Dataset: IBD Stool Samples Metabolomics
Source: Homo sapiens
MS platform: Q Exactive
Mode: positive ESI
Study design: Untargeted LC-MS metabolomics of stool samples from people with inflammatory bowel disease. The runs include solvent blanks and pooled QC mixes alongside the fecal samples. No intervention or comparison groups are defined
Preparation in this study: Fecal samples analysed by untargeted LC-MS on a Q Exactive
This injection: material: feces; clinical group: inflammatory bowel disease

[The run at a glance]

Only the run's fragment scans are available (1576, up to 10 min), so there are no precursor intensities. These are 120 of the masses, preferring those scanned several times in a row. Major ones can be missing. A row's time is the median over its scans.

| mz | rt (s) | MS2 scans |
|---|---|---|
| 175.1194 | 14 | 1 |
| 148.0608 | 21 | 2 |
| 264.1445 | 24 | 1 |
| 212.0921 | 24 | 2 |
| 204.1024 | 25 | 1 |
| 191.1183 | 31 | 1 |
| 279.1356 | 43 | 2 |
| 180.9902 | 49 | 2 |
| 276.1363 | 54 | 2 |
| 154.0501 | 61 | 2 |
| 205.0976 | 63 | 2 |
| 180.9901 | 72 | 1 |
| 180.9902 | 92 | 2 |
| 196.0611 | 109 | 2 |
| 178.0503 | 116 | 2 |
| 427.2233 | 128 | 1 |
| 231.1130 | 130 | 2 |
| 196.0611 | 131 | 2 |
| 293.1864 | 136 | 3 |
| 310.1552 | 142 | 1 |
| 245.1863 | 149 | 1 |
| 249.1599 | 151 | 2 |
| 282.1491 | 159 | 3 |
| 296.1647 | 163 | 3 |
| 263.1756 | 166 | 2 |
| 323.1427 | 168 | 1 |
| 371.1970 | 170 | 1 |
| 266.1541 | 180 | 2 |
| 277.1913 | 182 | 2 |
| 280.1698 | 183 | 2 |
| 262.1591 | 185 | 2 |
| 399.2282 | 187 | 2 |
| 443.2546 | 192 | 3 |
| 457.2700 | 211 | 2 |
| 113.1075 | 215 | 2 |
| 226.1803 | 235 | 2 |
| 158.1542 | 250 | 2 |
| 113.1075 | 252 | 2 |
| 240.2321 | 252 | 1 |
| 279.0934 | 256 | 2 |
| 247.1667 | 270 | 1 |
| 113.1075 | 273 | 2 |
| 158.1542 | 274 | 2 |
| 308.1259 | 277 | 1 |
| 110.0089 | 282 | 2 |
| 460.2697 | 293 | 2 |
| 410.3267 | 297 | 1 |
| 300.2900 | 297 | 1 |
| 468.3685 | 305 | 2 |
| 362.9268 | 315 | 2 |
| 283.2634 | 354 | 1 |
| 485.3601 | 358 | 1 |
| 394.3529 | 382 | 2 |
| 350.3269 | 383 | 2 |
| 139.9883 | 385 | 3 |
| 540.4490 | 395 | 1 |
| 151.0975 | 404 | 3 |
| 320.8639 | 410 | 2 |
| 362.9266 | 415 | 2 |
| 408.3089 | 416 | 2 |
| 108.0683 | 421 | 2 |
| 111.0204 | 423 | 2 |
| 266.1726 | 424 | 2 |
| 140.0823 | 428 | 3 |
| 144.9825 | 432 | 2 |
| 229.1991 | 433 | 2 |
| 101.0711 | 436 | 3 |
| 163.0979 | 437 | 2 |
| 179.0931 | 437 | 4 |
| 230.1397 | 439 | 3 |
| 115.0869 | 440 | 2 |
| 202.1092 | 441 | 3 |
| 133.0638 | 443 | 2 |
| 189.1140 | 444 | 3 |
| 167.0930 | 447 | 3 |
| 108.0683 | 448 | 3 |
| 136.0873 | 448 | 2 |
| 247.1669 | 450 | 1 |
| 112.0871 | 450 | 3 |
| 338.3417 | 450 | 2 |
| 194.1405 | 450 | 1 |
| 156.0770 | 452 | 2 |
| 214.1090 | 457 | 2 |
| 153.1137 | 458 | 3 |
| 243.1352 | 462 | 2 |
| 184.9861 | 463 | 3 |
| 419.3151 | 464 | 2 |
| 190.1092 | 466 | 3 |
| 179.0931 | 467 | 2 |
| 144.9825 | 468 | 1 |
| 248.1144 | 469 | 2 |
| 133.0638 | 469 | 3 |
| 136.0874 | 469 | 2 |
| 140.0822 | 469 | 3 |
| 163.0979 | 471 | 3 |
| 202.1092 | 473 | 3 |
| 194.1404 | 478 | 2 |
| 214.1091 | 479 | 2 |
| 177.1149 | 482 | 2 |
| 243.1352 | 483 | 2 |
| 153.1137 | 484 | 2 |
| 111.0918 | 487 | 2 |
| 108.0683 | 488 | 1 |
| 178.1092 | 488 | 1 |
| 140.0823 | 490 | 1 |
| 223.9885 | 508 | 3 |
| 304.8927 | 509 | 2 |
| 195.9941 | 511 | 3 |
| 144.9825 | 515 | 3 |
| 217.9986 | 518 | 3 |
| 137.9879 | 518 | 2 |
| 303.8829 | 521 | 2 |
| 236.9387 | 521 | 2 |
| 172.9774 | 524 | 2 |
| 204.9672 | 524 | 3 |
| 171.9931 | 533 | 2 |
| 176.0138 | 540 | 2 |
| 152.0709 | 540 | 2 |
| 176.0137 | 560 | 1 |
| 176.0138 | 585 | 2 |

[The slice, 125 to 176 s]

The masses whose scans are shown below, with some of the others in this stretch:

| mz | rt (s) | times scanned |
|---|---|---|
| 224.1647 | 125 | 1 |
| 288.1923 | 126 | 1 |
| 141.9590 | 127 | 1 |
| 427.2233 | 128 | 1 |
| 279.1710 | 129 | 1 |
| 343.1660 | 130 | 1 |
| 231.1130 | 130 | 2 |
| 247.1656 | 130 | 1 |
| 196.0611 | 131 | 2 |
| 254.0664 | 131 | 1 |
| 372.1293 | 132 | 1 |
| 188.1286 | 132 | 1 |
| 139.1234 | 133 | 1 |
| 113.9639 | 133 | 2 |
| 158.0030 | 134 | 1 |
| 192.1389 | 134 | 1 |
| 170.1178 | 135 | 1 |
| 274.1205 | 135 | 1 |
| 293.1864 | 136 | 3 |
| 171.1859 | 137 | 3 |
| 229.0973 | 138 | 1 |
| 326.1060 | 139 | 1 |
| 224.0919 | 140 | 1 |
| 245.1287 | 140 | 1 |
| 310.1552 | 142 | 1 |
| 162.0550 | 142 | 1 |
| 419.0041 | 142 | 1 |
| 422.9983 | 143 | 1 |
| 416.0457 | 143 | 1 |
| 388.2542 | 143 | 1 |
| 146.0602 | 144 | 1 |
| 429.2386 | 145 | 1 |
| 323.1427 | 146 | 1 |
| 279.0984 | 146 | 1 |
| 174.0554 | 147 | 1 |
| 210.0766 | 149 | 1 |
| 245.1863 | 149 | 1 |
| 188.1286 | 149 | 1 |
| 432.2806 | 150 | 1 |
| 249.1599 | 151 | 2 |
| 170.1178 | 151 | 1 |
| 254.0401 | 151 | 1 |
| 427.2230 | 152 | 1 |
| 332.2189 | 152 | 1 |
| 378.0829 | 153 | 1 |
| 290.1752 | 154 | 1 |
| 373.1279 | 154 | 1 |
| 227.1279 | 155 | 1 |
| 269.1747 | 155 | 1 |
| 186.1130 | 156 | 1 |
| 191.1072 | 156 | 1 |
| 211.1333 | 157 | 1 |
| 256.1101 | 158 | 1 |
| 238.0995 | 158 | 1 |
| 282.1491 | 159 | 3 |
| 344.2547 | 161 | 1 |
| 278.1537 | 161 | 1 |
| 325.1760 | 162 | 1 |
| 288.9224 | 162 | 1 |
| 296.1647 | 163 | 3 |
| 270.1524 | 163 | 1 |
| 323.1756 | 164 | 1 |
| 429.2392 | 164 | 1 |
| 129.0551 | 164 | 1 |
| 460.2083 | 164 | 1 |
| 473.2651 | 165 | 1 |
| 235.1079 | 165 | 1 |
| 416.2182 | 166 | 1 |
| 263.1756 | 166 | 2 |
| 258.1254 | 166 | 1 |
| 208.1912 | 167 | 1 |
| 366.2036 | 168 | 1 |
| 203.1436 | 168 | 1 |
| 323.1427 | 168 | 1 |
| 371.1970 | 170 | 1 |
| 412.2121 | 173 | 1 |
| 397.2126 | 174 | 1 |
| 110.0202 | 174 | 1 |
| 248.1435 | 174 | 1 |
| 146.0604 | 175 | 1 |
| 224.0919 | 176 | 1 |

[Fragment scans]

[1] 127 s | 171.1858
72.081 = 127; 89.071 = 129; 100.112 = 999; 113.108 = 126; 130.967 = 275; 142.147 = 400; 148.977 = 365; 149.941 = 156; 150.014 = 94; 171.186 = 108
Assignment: Likely formula C10H22N2 ([M+H]+, ion C10H23N2+).
Peak assignments: 72.081: C4H10N+ loss of C6H13N | 100.112: C6H14N+ loss of C4H9N | 113.108: C6H13N2+ loss of C4H10 | 171.186: C10H23N2+ (precursor)
Chance of each structure for C10H22N2 [M+H]+: 0.17 N,N,N',N'-tetraethylethene-1,2-diamine, CCN(C=CN(CC)CC)CC | 0.83 none of these

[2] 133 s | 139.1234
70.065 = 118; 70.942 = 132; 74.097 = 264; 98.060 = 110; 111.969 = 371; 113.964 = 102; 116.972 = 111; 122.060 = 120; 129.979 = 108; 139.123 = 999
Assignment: Ion formula probably C8H15N2+. Possibly formed in the source.

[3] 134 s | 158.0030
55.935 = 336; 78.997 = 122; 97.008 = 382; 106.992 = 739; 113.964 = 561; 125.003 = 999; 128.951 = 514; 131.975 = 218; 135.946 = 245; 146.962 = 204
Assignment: Likely iron adduct ion: FeC5H10O2+. A better scan would help confirm this.

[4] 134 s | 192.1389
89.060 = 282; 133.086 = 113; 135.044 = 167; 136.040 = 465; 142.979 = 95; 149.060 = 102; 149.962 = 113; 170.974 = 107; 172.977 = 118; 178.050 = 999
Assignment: Ion formula probably C12H18NO+. A better scan would help confirm this. Some main peaks are unassigned, so the spectrum may be mixed.

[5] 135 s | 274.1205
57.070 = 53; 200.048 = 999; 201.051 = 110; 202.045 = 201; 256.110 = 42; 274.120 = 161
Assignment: Ion formula probably C13H21ClNO3+.
Peak assignments: 57.070: C4H9+ | 200.048: C9H11ClNO2+ loss of C4H10O | 256.110: C13H19ClNO2+ loss of H2O | 274.120: C13H21ClNO3+ (precursor)
Chance of each structure for C13H20ClNO3 [M+H]+: 0.09 CC(C)(C)NCC(O)c1cc(Cl)c(O)c(CO)c1 | 0.03 CC(C)(C)NCC(O)c1ccc(O)c(CO)c1Cl | 0.88 none of these

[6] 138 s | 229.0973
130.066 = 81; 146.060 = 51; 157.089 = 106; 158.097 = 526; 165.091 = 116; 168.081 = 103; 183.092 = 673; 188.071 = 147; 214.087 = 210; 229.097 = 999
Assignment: Tentatively CC1=NC(C(=O)O)Cc2c1[nH]c1ccccc21 (C13H12N2O2, [M+H]+).
Peak assignments: 130.066: C9H8N+ loss of C4H5NO2 | 146.060: C9H8NO+ loss of C4H5NO | 157.089: C11H11N+• | 158.097: C11H12N+ loss of C2HNO2 | 168.081: C12H10N+ loss of CH3NO2 | 183.092: C12H11N2+ loss of CH2O2 | 188.071: C11H10NO2+ loss of C2H3N | 229.097: C13H13N2O2+ (precursor)
Chance of each structure for C13H12N2O2 [M+H]+: 0.53 CC1=NC(C(=O)O)Cc2c1[nH]c1ccccc21 | 0.47 none of these

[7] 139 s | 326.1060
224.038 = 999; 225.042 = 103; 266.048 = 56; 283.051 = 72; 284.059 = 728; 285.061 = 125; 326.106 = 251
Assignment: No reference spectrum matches. Ranked ion formulas (unconfirmed): C15H20NO5S+, score 0.87. Top candidate: [M+H]+ of C15H19NO5S. Under C15H20NO5S+: assigned product ions: 284.059 C12H14NO5S+, 266.048 C12H12NO4S+, 224.038 C10H10NO3S+. Precursor loses C3H6 to 284.059.

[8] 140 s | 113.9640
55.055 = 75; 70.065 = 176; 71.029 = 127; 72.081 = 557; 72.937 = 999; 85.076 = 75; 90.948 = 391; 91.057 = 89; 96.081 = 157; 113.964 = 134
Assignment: Likely iron adduct ion: FeC2H4NO+. A better scan would help confirm this.

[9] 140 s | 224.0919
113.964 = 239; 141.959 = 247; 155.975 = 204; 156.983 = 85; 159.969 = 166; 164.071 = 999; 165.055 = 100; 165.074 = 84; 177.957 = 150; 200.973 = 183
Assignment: Likely formula C11H13NO4 ([M+H]+, ion C11H14NO4+).

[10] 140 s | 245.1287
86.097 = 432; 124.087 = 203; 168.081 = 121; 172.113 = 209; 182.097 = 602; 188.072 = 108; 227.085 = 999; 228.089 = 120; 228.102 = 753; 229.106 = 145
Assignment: Ion formula probably C14H17N2O2+.
Peak assignments: 86.097: C5H12N+ | 168.081: C12H10N+ loss of C2H7NO2 | 172.113: C12H14N+ loss of C2H3NO2 | 182.097: C13H12N+ loss of CH5NO2 | 188.072: C11H10NO2+ loss of C3H7N | 228.102: C14H14NO2+ loss of NH3
Chance of each structure for C14H16N2O2 [M+H]+: 0.13 CCC1NC(C(=O)O)Cc2c1[nH]c1ccccc21 | 0.04 CC1(C)NC(C(=O)O)Cc2c1[nH]c1ccccc21 | 0.83 none of these

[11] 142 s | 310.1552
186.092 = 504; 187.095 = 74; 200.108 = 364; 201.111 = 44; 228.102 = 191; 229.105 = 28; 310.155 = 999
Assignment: Likely formula C18H19N3O2 ([M+H]+, ion C18H20N3O2+). Likely class: Indoles and derivatives.
Peak assignments: 186.092: C12H12NO+ | 200.108: C13H14NO+ | 228.102: C14H14NO2+ loss of C4H6N2 | 310.155: C18H20N3O2+ (precursor)
Chance of each structure for C18H19N3O2 [M+H]+: 0.27 Cc1nccn1CC1CCc2c(c3cccc(O)c3n2C)C1=O | 0.13 Cc1nccn1CC1CCc2c(c3ccc(O)cc3n2C)C1=O | 0.10 Cc1nccn1CC1CCc2c(c3cc(O)ccc3n2C)C1=O | 0.50 none of these

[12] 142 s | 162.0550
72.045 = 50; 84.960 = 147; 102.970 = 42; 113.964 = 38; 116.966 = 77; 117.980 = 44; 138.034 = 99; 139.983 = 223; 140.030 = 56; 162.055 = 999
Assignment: Ion formula probably C9H8NO2+.

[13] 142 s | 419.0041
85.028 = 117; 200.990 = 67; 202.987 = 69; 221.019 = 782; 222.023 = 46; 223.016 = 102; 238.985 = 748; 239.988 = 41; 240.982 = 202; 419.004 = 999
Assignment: [M+Na]+ of C12H19Cl3O8; probably Sucralose, OCC1OC(OC2(CCl)OC(CCl)C(O)C2O)C(O)C(O)C1Cl or a near isomer. Likely class: Organooxygen compounds.
Peak assignments: 85.028: C4H5O2+ | 221.019: C6H11ClNaO5+ | 223.016: C11H8ClO3+ | 238.985: C6H10Cl2NaO4+ | 240.982: C11H7Cl2O2+ | 419.004: C12H19Cl3NaO8+ (precursor)

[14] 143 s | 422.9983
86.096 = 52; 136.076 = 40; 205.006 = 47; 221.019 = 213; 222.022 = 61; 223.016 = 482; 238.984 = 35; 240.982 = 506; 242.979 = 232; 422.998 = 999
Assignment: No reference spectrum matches. No formula scored well. Fragments with one fitting formula: 136.076 C8H10NO+, 86.096 C5H12N+.

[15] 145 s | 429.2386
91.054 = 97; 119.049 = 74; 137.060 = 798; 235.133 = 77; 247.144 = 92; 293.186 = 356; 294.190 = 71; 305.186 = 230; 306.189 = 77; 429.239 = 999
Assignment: Ion formula probably C24H33N2O5+.
Peak assignments: 91.054: C7H7+ | 119.049: C8H7O+ | 137.060: C8H9O2+ | 235.133: C14H19O3+ | 247.144: C14H19N2O2+ | 293.186: C16H25N2O3+ | 305.186: C17H25N2O3+ | 429.239: C24H33N2O5+ (precursor)

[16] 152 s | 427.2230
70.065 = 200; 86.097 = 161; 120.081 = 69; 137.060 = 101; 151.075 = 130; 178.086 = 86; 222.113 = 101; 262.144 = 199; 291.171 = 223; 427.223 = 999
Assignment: Ion formula probably C24H31N2O5+.
Peak assignments: 70.065: C4H8N+ | 86.097: C5H12N+ | 120.081: C8H10N+ | 137.060: C8H9O2+ | 151.075: C9H11O2+ | 178.086: C10H12NO2+ | 222.113: C12H16NO3+ | 262.144: C15H20NO3+ | 291.171: C16H23N2O3+ | 427.223: C24H31N2O5+ (precursor)

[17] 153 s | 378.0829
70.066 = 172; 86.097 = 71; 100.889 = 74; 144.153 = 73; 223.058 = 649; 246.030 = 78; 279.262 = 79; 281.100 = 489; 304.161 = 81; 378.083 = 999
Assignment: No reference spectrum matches. Ranked ion formulas (unconfirmed): C18H20NO4S2+, score 0.20; C12H21NNaO9S+, score 0.09. Fragments with one fitting formula: 86.097 C5H12N+, 70.066 C4H8N+. Possible markers: 70.066 (proline immonium).

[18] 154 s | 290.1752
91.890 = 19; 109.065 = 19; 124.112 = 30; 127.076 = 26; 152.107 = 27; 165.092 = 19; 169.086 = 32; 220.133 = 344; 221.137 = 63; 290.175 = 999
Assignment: Ion formula probably C17H24NO3+.
Peak assignments: 109.065: C7H9O+ | 124.112: C8H14N+ | 127.076: C7H11O2+ | 152.107: C9H14NO+ | 165.092: C10H13O2+ | 169.086: C9H13O3+ | 220.133: C13H18NO2+ loss of C4H6O | 290.175: C17H24NO3+ (precursor)

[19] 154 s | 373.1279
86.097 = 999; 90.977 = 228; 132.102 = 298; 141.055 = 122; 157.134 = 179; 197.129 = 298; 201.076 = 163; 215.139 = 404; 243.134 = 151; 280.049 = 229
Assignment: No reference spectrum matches. Ranked ion formulas (unconfirmed): C12H25N2O9S+, score 0.65. Under C12H25N2O9S+: assigned product ions: 280.049 C9H14NO7S+, 243.134 C11H19N2O4+, 215.139 C10H19N2O3+, 201.076 C9H13O5+, 197.129 C10H17N2O2+, 157.134 C8H17N2O+, 141.055 C7H9O3+, 132.102 C6H14NO2+, 86.097 C5H12N+.

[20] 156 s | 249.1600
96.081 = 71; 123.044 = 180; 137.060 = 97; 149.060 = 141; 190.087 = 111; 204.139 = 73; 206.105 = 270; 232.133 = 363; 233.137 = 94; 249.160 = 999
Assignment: Ion formula C14H21N2O2+; adduct and structure open.
Peak assignments: 96.081: C6H10N+ | 123.044: C7H7O2+ | 137.060: C8H9O2+ | 149.060: C9H9O2+ | 190.087: C11H12NO2+ loss of C3H9N | 204.139: C13H18NO+ loss of CH3NO | 206.105: C11H14N2O2+• | 232.133: C14H18NO2+ loss of NH3 | 249.160: C14H21N2O2+ (precursor)

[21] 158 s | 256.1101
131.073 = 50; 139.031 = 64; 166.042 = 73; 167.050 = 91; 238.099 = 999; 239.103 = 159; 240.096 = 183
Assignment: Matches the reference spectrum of Radafaxine. Formula C13H18ClNO2, ion [M+H]+, structure CC1NC(C)(C)COC1(O)c1cccc(Cl)c1. Ambiguous: hydroxybupropion (CC(NC(C)(C)CO)C(=O)c1cccc(Cl)c1) fits too. Class: Organoheterocyclic compounds / Oxazinanes.
Peak assignments: 139.031: C8H8Cl+ | 166.042: C9H9ClN+ loss of C4H10O2 | 238.099: C13H17ClNO+ loss of H2O

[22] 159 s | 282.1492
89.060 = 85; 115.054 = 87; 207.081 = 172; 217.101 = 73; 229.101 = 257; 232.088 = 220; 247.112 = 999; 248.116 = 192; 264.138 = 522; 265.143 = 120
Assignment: Likely formula C18H19NO2 ([M+H]+, ion C18H20NO2+).
Peak assignments: 115.054: C9H7+ | 207.081: C15H11O+ loss of C3H9NO | 217.101: C17H13+ | 229.101: C18H13+ loss of 2 H2O + NH3 | 232.088: C17H12O+• | 247.112: C18H15O+ loss of H2O + NH3 | 264.138: C18H18NO+ loss of H2O

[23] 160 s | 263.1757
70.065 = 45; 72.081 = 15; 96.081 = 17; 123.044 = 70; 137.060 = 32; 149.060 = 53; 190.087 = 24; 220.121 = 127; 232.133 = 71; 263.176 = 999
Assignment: Likely formula C15H22N2O2 ([M+H]+, ion C15H23N2O2+).
Peak assignments: 70.065: C4H8N+ | 72.081: C4H10N+ | 96.081: C6H10N+ | 123.044: C7H7O2+ | 137.060: C8H9O2+ | 149.060: C9H9O2+ | 190.087: C11H12NO2+ loss of C4H11N | 220.121: C12H16N2O2+• | 232.133: C14H18NO2+ loss of CH5N | 263.176: C15H23N2O2+ (precursor)
Chance of each structure for C15H22N2O2 [M+H]+: 0.20 CNCCCC(C#N)(c1ccc(O)c(O)c1)C(C)C (in silico) | 0.80 none of these

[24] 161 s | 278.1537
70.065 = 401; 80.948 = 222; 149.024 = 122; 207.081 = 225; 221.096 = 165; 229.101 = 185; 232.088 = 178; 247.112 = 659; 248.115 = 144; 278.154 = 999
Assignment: Likely formula C19H19NO ([M+H]+, ion C19H20NO+). Likely class: Dibenzocycloheptenes.
Peak assignments: 70.065: C4H8N+ | 207.081: C15H11O+ loss of C4H9N | 221.096: C16H13O+ loss of C3H7N | 229.101: C18H13+ | 232.088: C17H12O+• | 247.112: C18H15O+ loss of CH5N | 278.154: C19H20NO+ (precursor)

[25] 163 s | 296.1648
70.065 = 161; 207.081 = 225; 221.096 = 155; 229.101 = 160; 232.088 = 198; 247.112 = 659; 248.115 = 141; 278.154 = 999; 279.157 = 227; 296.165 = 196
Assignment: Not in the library, but it fragments like E-10-Hydroxynortriptyline (CNCCC=C1c2ccccc2CC(O)c2ccccc21) offset by +15.9949 = +O. That gives C19H21NO2 ([M+H]+). Suggests an extra oxygen (hydroxylated or oxidized form). The scaffold is a hypothesis.
Peak assignments: 70.065: C4H8N+ | 207.081: C15H11O+ loss of C4H11NO | 221.096: C16H13O+ loss of C3H9NO | 229.101: C18H13+ | 232.088: C17H12O+• | 247.112: C18H15O+ | 278.154: C19H20NO+ loss of H2O | 296.165: C19H22NO2+ (precursor)

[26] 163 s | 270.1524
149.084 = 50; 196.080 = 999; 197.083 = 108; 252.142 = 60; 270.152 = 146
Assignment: Likely formula C14H23NO2S ([M+H]+, ion C14H24NO2S+).
Peak assignments: 196.080: C10H14NOS+ loss of C4H10O | 252.142: C14H22NOS+ loss of H2O | 270.152: C14H24NO2S+ (precursor)
Chance of each structure for C14H23NO2S [M+H]+: 0.13 CSc1cc(C(O)C(C)NC(C)(C)C)ccc1O (in silico) | 0.87 none of these

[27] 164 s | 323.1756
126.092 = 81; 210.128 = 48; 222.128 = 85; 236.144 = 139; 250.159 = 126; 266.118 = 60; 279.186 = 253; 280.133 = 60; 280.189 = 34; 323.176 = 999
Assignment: C20H22N2O2, [M+H]+: Apovincaminic acid or an isomer (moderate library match). c1ccc2c(c1)c1c3n2C(C(=O)O)=CC2(CC)CCCN(CC1)C32.
Peak assignments: 210.128: C15H16N+ | 222.128: C16H16N+ | 236.144: C17H18N+ loss of C3H5NO2 | 250.159: C18H20N+ loss of C2H3NO2 | 266.118: C17H16NO2+ loss of C3H7N | 279.186: C19H23N2+ loss of CO2 | 280.133: C18H18NO2+ loss of C2H5N | 323.176: C20H23N2O2+ (precursor)

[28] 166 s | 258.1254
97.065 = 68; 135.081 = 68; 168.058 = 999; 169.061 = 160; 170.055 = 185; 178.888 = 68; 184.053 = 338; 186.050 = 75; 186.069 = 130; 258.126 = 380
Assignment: Likely formula C13H20ClNO2 ([M+H]+, ion C13H21ClNO2+). Likely class: Benzene and substituted derivatives.
Peak assignments: 97.065: C6H9O+ | 135.081: C9H11O+ | 168.058: C9H11ClN+ loss of C4H10O2 | 184.053: C9H11ClNO+ loss of C4H10O | 186.069: C9H13ClNO+ loss of C4H8O | 258.126: C13H21ClNO2+ (precursor)
Chance of each structure for C13H20ClNO2 [M+H]+: 0.24 CC(NC(C)(C)CO)C(O)c1ccc(Cl)cc1 | 0.14 CC(NC(C)(C)CO)C(O)c1cccc(Cl)c1 | 0.62 none of these

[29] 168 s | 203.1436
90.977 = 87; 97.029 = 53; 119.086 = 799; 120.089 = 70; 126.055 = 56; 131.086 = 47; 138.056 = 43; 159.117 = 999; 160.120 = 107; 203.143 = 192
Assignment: Ion formula C14H19O+; adduct and structure open.
Peak assignments: 119.086: C9H11+ loss of C5H8O | 131.086: C10H11+ loss of C4H8O | 159.117: C12H15+ loss of C2H4O | 203.143: C14H19O+ (precursor)

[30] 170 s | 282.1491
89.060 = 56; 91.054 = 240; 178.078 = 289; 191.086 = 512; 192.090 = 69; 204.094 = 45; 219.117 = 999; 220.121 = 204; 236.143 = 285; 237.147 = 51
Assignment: Ion formula C18H20NO2+; adduct and structure open.
Peak assignments: 91.054: C7H7+ | 178.078: C14H10+• | 191.086: C15H11+ loss of C3H9NO2 | 219.117: C17H15+ loss of CH5NO2 | 236.143: C17H18N+ loss of CH2O2

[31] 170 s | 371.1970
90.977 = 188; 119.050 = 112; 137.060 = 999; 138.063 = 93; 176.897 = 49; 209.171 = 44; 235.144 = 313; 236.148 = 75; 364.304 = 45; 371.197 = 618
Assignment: Ion formula C21H27N2O4+; adduct and structure open.
Peak assignments: 119.050: C8H7O+ | 137.060: C8H9O2+ | 235.144: C13H19N2O2+ | 371.197: C21H27N2O4+ (precursor)

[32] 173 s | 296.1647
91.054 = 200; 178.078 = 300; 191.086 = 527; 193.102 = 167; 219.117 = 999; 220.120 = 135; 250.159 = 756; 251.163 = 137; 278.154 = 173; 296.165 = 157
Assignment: Likely formula C19H21NO2 ([M+H]+, ion C19H22NO2+).
Peak assignments: 91.054: C7H7+ | 178.078: C14H10+• | 191.086: C15H11+ | 193.102: C15H13+ | 219.117: C17H15+ loss of C2H7NO2 | 250.159: C18H20N+ loss of CH2O2 | 278.154: C19H20NO+ loss of H2O | 296.165: C19H22NO2+ (precursor)
Chance of each structure for C19H21NO2 [M+H]+: 0.08 CNCCCC1(C(=O)O)c2ccccc2Cc2ccccc21 (in silico) | 0.06 CNCCCC12OC(c3ccccc31)C(O)c1ccccc12 | 0.86 none of these

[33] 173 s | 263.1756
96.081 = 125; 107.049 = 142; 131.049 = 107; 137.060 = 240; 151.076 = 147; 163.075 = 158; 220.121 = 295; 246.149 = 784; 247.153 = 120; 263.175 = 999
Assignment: Ion formula C15H23N2O2+; adduct and structure open.
Peak assignments: 96.081: C6H10N+ | 107.049: C7H7O+ | 131.049: C9H7O+ | 137.060: C8H9O2+ | 151.076: C9H11O2+ | 163.075: C10H11O2+ | 220.121: C12H16N2O2+• | 246.149: C15H20NO2+ loss of NH3 | 263.175: C15H23N2O2+ (precursor)
Chance of each structure for C15H22N2O2 [M+H]+: 0.07 COc1cc(C(C#N)(CCCN)C(C)C)ccc1O (in silico) | 0.05 COc1ccc(C(C#N)(CCCN)C(C)C)cc1O (in silico) | 0.88 none of these

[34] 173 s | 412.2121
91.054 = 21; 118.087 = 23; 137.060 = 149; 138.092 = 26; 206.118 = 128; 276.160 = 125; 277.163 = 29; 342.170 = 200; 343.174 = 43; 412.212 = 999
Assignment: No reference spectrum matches. Ranked ion formulas (unconfirmed): C24H30NO5+, score 0.76. Under C24H30NO5+: fragments: 342.170 C20H24NO4+, 276.160 C16H22NO3+, 206.118 C12H16NO2+, 138.092 C8H12NO+, 137.060 C8H9O2+, 118.087 C5H12NO2+, 91.054 C7H7+.

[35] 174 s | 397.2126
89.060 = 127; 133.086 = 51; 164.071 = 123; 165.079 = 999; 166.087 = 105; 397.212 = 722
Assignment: Ion formula probably C23H29N2O4+.
Peak assignments: 164.071: C9H10NO2+ | 165.079: C9H11NO2+• | 166.087: C9H12NO2+ | 397.212: C23H29N2O4+ (precursor)

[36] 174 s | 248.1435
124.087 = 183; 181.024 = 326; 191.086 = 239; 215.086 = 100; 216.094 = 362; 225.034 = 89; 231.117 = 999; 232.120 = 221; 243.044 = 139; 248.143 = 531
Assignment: Ion formula C18H18N+; adduct and structure open.
Peak assignments: 191.086: C15H11+ loss of C3H7N | 216.094: C17H12+• | 231.117: C18H15+ loss of NH3 | 248.143: C18H18N+ (precursor)

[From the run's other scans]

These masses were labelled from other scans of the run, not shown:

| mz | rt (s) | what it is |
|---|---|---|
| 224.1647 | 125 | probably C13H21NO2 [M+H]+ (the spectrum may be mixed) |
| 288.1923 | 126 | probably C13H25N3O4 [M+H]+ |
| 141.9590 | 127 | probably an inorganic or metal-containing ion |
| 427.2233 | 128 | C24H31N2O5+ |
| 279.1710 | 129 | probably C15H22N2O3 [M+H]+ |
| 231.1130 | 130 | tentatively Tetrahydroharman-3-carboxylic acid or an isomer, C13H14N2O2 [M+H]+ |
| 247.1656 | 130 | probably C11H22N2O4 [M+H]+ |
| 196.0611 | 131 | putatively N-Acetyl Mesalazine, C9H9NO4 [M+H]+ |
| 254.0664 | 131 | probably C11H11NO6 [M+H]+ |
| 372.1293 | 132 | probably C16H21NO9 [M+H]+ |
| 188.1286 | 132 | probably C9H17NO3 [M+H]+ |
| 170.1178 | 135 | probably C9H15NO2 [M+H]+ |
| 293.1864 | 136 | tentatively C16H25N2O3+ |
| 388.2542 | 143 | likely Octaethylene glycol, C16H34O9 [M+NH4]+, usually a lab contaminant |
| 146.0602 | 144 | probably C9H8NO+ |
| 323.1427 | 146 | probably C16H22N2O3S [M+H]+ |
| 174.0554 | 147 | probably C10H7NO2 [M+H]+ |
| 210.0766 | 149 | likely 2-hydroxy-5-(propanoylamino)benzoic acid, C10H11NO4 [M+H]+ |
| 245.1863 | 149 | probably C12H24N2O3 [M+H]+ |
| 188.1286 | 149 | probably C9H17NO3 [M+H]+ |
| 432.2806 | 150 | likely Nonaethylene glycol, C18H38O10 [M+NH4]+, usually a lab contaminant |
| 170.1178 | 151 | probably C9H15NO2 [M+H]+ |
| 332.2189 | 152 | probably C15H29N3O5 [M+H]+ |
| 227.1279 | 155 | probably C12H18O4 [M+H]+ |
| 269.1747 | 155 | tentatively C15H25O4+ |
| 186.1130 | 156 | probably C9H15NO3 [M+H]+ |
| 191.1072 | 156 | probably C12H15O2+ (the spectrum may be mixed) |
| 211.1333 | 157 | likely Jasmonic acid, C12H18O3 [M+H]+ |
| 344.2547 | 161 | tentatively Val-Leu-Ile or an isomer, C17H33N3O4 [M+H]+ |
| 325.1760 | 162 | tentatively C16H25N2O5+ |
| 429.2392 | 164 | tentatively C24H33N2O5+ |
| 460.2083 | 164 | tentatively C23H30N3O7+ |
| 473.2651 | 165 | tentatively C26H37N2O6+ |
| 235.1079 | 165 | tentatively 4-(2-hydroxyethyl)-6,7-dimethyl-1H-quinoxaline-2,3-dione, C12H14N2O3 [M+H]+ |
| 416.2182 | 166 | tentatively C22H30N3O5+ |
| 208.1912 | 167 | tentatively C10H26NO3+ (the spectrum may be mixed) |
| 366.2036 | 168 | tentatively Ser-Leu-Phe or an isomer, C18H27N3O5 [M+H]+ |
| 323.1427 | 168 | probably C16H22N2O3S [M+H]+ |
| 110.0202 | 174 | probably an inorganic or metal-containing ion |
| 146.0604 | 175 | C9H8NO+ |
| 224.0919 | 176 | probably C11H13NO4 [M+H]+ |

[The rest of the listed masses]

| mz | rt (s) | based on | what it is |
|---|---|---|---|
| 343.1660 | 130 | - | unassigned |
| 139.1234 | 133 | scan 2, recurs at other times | tentatively C8H15N2+ (perhaps background, or a peak's tail) |
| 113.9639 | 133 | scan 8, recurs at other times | probably an iron adduct ion (perhaps background, or a peak's tail) |
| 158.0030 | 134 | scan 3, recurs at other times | probably an iron adduct ion (perhaps background, or a peak's tail) |
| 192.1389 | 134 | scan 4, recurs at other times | tentatively C12H18NO+ (the spectrum may be mixed) (perhaps background, or a peak's tail) |
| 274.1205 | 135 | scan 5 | tentatively C13H21ClNO3+ |
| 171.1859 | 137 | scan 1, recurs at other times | probably C10H22N2 [M+H]+ (perhaps background, or a peak's tail) |
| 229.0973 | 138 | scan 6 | tentatively CC1=NC(C(=O)O)Cc2c1[nH]c1ccccc21, C13H12N2O2 [M+H]+ |
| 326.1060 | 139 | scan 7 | unassigned |
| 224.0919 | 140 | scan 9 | probably C11H13NO4 [M+H]+ |
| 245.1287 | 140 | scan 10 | tentatively C14H17N2O2+ |
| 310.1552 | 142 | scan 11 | probably C18H19N3O2 [M+H]+ |
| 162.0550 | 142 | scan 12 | tentatively C9H8NO2+ |
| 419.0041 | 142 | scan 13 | likely Sucralose or an isomer, C12H19Cl3O8 [M+Na]+ |
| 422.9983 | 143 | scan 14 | unassigned |
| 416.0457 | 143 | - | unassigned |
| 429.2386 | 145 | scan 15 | tentatively C24H33N2O5+ |
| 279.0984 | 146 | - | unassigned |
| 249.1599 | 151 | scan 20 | C14H21N2O2+ |
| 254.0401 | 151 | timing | probably [M+2Na-H]+ of the molecule that gives 210.0766 (likely 2-hydroxy-5-(propanoylamino)benzoic acid) |
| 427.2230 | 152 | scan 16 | tentatively C24H31N2O5+ |
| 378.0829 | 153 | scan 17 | unassigned |
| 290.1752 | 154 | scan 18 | tentatively C17H24NO3+ |
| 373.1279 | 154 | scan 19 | unassigned |
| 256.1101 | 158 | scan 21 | putatively Radafaxine or an isomer, C13H18ClNO2 [M+H]+ |
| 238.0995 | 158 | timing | probably [M+H-H2O]+ of the molecule that gives 256.1101 (putatively Radafaxine or an isomer) |
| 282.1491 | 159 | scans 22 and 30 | probably C18H19NO2 [M+H]+ |
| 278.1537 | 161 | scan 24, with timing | probably [M+H-H2O]+ of the molecule that gives 296.1647 (C19H21NO2) |
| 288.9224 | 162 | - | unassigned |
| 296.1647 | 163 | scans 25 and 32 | probably C19H21NO2 [M+H]+ |
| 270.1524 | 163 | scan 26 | probably C14H23NO2S [M+H]+ |
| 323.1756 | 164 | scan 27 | tentatively Apovincaminic acid or an isomer, C20H22N2O2 [M+H]+ |
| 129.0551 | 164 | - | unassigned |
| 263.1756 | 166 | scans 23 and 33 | probably C15H22N2O2 [M+H]+ |
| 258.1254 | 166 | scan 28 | probably C13H20ClNO2 [M+H]+ |
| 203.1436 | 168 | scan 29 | C14H19O+ |
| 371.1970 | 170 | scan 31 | C21H27N2O4+ |
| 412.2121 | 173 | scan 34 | unassigned |
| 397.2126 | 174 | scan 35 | tentatively C23H29N2O4+ |
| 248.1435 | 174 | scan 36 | C18H18N+ |

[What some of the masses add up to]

- At 149 s, 2 masses probably come from one molecule, likely 2-hydroxy-5-(propanoylamino)benzoic acid (C10H11NO4): 210.0766 [M+H]+ and 254.0401 [M+2Na-H]+.
- At 158 s, 2 masses probably come from one molecule, putatively Radafaxine or an isomer (C13H18ClNO2): 256.1101 [M+H]+ and 238.0995 [M+H-H2O]+.
- At 163 s, 2 masses probably come from one molecule, C19H21NO2: 296.1647 [M+H]+ and 278.1537 [M+H-H2O]+.